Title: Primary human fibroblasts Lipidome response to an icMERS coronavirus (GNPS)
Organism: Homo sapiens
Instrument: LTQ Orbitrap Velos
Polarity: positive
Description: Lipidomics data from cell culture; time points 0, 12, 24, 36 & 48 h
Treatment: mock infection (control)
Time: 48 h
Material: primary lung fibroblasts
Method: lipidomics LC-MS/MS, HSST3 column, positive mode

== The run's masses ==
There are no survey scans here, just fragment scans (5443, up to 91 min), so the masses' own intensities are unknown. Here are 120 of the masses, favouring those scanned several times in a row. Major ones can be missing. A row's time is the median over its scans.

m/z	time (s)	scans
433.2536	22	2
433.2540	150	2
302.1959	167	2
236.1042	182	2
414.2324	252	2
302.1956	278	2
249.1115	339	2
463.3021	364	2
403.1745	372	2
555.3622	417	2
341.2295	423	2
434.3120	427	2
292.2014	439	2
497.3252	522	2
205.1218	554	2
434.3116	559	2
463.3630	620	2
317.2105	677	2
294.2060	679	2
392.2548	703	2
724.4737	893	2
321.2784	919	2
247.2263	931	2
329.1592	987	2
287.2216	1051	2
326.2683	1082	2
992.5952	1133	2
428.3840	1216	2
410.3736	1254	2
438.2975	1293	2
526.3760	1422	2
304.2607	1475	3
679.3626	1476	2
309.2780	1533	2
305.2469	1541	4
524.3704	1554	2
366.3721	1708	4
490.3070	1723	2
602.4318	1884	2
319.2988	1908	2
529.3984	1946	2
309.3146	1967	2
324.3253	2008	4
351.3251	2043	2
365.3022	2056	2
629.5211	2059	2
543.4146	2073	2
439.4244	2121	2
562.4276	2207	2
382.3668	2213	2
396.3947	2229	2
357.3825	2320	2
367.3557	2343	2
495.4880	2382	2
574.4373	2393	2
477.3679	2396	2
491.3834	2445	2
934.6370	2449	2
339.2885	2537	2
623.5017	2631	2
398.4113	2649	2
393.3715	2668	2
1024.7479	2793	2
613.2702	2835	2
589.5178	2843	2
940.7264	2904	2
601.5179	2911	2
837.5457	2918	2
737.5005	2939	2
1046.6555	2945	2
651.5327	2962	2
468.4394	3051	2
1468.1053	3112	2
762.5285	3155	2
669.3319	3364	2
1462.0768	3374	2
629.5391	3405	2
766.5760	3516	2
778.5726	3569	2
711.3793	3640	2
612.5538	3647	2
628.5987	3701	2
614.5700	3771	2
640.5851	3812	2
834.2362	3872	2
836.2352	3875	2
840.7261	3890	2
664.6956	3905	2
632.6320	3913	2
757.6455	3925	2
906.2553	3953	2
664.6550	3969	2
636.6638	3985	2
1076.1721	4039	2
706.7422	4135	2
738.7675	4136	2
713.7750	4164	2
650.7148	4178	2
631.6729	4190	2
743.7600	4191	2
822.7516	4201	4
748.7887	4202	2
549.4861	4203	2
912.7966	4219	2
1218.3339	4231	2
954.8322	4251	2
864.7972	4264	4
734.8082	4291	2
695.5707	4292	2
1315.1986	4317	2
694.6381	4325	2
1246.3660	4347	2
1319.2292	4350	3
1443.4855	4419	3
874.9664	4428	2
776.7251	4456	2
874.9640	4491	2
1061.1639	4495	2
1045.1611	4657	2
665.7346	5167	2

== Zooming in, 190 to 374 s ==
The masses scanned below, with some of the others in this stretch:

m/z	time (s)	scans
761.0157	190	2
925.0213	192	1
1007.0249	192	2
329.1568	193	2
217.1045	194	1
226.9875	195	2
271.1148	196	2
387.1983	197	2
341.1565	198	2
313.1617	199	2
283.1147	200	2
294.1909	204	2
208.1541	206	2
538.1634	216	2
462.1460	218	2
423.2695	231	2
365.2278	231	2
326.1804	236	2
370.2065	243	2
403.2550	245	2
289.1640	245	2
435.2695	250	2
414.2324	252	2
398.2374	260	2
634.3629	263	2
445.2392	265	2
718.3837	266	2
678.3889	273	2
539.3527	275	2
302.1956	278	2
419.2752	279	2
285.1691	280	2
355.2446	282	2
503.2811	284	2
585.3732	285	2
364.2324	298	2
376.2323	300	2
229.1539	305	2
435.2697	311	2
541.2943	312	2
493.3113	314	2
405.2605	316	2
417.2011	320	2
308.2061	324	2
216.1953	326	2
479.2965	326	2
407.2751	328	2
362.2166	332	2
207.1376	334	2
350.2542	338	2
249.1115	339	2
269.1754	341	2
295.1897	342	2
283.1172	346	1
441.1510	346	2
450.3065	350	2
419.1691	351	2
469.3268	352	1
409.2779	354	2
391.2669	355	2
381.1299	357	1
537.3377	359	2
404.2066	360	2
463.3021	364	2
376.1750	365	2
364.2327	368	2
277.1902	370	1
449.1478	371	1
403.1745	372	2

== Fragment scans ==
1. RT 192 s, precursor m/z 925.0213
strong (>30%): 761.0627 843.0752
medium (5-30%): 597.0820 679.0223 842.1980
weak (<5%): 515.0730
Probably not a sample metabolite as such: salt cluster ion, C22H33O22Na12+. This scan alone may not settle the call. Estimated probability 0.84.

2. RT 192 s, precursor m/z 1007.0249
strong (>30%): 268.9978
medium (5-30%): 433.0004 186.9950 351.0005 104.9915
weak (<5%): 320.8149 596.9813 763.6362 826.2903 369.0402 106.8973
Probably not a sample metabolite as such: salt cluster ion, C24H36O24Na13+. Estimated probability 0.54.

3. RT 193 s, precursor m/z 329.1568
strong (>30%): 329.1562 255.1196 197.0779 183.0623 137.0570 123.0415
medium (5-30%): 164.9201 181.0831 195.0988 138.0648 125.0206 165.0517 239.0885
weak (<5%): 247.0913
Tentative composition C14H26NaO7+. This scan alone may not settle the call. Estimated probability 0.69.
Peak assignments: 123.0415: C5H8NaO2+; 125.0206: C4H6NaO3+; 137.0570: C6H10NaO2+; 165.0517: C7H10NaO3+; 181.0831: C8H14NaO3+; 183.0623: C7H12NaO4+; 195.0988: C9H16NaO3+; 197.0779: C8H14NaO4+; 239.0885: C10H16NaO5+ (C4H10O2 lost); 255.1196: C11H20NaO5+ (C3H6O2 lost); 329.1562: precursor

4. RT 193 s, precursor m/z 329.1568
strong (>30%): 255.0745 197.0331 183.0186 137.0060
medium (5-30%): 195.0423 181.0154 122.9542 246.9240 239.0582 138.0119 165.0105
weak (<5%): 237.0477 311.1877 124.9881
Tentative composition C14H26NaO7+. This scan alone may not settle the call. Some main peaks are unassigned, so the spectrum may be mixed.

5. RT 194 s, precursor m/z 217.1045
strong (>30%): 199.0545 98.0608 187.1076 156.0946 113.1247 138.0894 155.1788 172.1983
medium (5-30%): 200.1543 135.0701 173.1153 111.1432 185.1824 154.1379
Losses from the precursor: CO2 to 173.1153.

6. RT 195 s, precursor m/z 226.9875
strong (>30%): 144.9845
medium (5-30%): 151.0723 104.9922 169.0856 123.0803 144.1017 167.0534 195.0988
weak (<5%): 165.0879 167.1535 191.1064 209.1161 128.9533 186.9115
Probably not a sample metabolite as such: salt cluster ion, C4H7O5Na4+. Estimated probability 0.97.

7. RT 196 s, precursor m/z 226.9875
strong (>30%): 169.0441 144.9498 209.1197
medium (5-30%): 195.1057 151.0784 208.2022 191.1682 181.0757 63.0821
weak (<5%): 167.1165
Probably not a sample metabolite as such: salt cluster ion, C4H7O5Na4+. This scan alone may not settle the call. Estimated probability 0.95.

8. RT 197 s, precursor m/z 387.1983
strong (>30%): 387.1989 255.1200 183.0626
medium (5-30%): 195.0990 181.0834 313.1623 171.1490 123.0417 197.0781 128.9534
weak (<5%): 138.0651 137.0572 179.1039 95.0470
C17H32NaO8+; most likely C17H32O8 as [M+Na]+. No structure assigned. Estimated probability 0.84.
Peak assignments: 95.0470: C4H8NaO+; 123.0417: C5H8NaO2+; 137.0572: C6H10NaO2+; 179.1039: C9H16NaO2+; 181.0834: C8H14NaO3+; 183.0626: C7H12NaO4+; 195.0990: C9H16NaO3+; 197.0781: C8H14NaO4+; 255.1200: C11H20NaO5+; 387.1989: precursor

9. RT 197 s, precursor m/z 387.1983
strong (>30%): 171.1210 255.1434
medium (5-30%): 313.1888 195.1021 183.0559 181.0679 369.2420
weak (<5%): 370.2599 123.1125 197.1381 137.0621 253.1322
Tentative composition C17H32NaO8+. This scan alone may not settle the call. Some main peaks are unassigned, so the spectrum may be mixed.

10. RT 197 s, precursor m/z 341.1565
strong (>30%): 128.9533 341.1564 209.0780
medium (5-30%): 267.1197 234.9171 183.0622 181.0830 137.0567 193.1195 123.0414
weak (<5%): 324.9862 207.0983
Tentative composition C15H26NaO7+. The call may need more than this one scan.

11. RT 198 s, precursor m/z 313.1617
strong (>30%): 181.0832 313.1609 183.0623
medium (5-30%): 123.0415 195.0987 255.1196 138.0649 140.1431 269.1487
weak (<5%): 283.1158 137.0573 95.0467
C14H26NaO6+; most likely C14H26O6 as [M+Na]+. No structure assigned. Estimated probability 0.88.
Peak assignments: 123.0415: C5H8NaO2+; 181.0832: C8H14NaO3+; 183.0623: C7H12NaO4+; 195.0987: C9H16NaO3+; 255.1196: C11H20NaO5+ (C3H6O lost); 313.1609: precursor

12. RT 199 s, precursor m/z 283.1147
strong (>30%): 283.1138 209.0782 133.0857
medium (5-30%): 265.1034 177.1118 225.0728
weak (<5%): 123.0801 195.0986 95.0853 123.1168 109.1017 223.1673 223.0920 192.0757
C12H20NaO6+; most likely C12H20O6 as [M+Na]+. No structure assigned. Estimated probability 0.78.
Peak assignments: 95.0853: C7H11+; 109.1017: C8H13+; 123.0801: C8H11O+; 123.1168: C9H15+; 133.0857: C6H13O3+; 177.1118: C8H17O4+; 195.0986: C9H16NaO3+ (C3H4O3 lost); 209.0782: C9H14NaO4+ (C3H6O2 lost); 225.0728: C9H14NaO5+ (C3H6O lost); 265.1034: C12H18NaO5+ (H2O lost); 283.1138: precursor
Ranked candidates for C12H20O6 [M+Na]+: 0.04 1,2,3-tripropanoylglycerol, CCC(=O)OCC(COC(=O)CC)OC(=O)CC; 0.04 CC1(C)OCC(C2OC3OC(C)(C)OC3C2O)O1; 0.03 CC1(C)OCC(C2OC(O)C3OC(C)(C)OC32)O1; 0.89 not listed

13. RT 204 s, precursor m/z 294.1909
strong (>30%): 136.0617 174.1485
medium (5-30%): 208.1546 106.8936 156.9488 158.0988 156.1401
No annotation.

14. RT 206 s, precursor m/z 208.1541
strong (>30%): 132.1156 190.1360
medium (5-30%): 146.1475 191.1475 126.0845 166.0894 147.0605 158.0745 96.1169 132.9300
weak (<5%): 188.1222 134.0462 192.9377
The ion is C9H22NO4+. This scan alone may not settle the call. Some main peaks are unassigned, so the spectrum may be mixed.

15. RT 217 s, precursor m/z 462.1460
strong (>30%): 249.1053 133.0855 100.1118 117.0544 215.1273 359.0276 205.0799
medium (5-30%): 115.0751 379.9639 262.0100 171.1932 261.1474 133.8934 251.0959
By mass alone: 117.0544 C5H9O3+, 100.1118 C6H14N+.

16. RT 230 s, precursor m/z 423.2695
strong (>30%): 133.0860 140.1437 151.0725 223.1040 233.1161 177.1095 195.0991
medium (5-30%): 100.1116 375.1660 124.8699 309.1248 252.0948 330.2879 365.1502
By mass alone: 140.1437 C9H18N+, 133.0860 C6H13O3+, 100.1116 C6H14N+. Possible markers: 133.0860 (polyethylene glycol unit).

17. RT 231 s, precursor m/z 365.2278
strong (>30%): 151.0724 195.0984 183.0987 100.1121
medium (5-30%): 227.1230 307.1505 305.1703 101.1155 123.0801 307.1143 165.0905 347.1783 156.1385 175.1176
By mass alone: 156.1385 C9H18NO+, 100.1121 C6H14N+.

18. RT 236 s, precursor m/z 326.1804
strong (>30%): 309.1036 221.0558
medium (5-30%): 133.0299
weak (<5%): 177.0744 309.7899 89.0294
The ion is C13H28NO8+. This scan alone may not settle the call. Some main peaks are unassigned, so the spectrum may be mixed.

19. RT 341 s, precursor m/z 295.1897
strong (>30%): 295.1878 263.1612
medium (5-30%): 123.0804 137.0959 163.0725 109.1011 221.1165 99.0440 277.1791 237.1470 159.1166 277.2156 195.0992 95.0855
C17H27O4+; most likely C17H26O4 as [M+H]+. No structure assigned. Estimated probability 0.74.
Peak assignments: 95.0855: C7H11+; 99.0440: C5H7O2+; 109.1011: C8H13+; 123.0804: C8H11O+; 137.0959: C9H13O+; 159.1166: C12H15+; 221.1165: C13H17O3+ (C4H10O lost); 237.1470: C14H21O3+ (C3H6O lost); 277.1791: C17H25O3+ (H2O lost); 295.1878: precursor

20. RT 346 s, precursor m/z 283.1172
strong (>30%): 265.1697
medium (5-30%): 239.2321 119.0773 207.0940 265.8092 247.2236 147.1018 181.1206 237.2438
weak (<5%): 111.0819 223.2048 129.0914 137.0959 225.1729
Tentative composition C14H19O6+. This scan alone may not settle the call. Some main peaks are unassigned, so the spectrum may be mixed.

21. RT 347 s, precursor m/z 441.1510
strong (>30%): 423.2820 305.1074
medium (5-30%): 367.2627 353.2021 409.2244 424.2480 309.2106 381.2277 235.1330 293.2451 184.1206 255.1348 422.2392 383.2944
The ion is C22H26NaO8+. This scan alone may not settle the call. Some main peaks are unassigned, so the spectrum may be mixed.

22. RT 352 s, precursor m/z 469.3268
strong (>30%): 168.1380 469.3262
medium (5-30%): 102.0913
Candidate ion formulas, none certain: C25H45N2O6+ 0.27.

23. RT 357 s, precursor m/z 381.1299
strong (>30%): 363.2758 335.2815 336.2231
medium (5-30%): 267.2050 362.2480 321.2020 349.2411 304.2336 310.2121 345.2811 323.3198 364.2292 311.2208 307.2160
Tentative composition C20H22NaO6+. Some main peaks are unassigned, so the spectrum may be mixed.

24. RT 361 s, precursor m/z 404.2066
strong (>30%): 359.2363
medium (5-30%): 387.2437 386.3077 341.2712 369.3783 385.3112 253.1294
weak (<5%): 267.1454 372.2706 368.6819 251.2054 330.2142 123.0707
The ion is C22H30NO6+. This scan alone may not settle the call. Some main peaks are unassigned, so the spectrum may be mixed.

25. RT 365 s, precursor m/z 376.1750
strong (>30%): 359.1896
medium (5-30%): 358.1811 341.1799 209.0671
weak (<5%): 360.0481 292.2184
Tentative composition C20H26NO6+. This scan alone may not settle the call. Some main peaks are unassigned, so the spectrum may be mixed.

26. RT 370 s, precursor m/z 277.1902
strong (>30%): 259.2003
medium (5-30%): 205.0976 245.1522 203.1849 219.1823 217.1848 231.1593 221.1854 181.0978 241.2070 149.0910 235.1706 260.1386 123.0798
The ion is C16H25N2O2+. This scan alone may not settle the call. Some main peaks are unassigned, so the spectrum may be mixed.

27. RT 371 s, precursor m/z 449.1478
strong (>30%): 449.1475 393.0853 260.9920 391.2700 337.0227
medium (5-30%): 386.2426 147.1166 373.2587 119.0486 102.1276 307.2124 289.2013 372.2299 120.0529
Losses from the precursor: C4H8 to 393.0853. By mass alone: 147.1166 C11H15+, 102.1276 C6H16N+.

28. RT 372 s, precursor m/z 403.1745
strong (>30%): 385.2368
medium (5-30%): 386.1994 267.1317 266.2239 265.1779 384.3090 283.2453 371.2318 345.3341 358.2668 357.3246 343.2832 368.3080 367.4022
Tentative composition C22H27O7+. Some main peaks are unassigned, so the spectrum may be mixed.

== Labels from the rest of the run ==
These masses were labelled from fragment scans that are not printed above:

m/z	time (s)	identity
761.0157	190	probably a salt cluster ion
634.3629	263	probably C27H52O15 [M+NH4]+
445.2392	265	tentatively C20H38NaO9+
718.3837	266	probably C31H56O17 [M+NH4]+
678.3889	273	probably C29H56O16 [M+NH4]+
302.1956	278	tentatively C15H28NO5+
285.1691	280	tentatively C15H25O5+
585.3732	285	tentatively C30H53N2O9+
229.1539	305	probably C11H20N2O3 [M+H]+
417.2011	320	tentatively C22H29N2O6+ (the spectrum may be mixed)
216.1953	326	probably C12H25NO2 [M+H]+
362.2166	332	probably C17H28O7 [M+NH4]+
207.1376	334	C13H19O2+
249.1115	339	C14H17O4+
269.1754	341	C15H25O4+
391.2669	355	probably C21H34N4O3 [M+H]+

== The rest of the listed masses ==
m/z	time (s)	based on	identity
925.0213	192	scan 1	probably a salt cluster ion
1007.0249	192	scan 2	probably a salt cluster ion
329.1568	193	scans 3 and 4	tentatively C14H26NaO7+
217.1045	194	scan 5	unknown
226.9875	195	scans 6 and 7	probably a salt cluster ion
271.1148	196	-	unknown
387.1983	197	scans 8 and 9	probably C17H32O8 [M+Na]+
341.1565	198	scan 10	tentatively C15H26NaO7+
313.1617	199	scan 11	probably C14H26O6 [M+Na]+
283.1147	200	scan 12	probably C12H20O6 [M+Na]+
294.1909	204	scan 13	unknown
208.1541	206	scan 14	probably C9H22NO4+ (the spectrum may be mixed)
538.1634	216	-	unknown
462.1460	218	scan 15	unknown
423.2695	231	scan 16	unknown
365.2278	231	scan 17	unknown
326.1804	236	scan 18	probably C13H28NO8+ (the spectrum may be mixed)
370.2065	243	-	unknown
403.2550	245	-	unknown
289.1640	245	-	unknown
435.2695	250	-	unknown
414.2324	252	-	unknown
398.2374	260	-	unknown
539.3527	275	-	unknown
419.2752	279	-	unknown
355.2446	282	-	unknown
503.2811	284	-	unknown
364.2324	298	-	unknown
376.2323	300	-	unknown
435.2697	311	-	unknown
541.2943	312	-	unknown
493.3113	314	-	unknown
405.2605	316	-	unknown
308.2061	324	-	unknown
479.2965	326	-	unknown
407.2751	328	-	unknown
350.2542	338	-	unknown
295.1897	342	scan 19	probably C17H26O4 [M+H]+
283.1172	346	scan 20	tentatively C14H19O6+ (the spectrum may be mixed)
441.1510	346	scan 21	probably C22H26NaO8+ (the spectrum may be mixed)
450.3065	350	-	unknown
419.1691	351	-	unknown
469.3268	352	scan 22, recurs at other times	unknown (perhaps background, or a peak's tail)
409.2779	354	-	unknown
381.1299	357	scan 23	tentatively C20H22NaO6+ (the spectrum may be mixed)
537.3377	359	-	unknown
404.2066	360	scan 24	probably C22H30NO6+ (the spectrum may be mixed)
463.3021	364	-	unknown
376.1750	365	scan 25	tentatively C20H26NO6+ (the spectrum may be mixed)
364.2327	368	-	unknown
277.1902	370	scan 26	probably C16H25N2O2+ (the spectrum may be mixed)
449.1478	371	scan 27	unknown
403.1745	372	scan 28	tentatively C22H27O7+ (the spectrum may be mixed)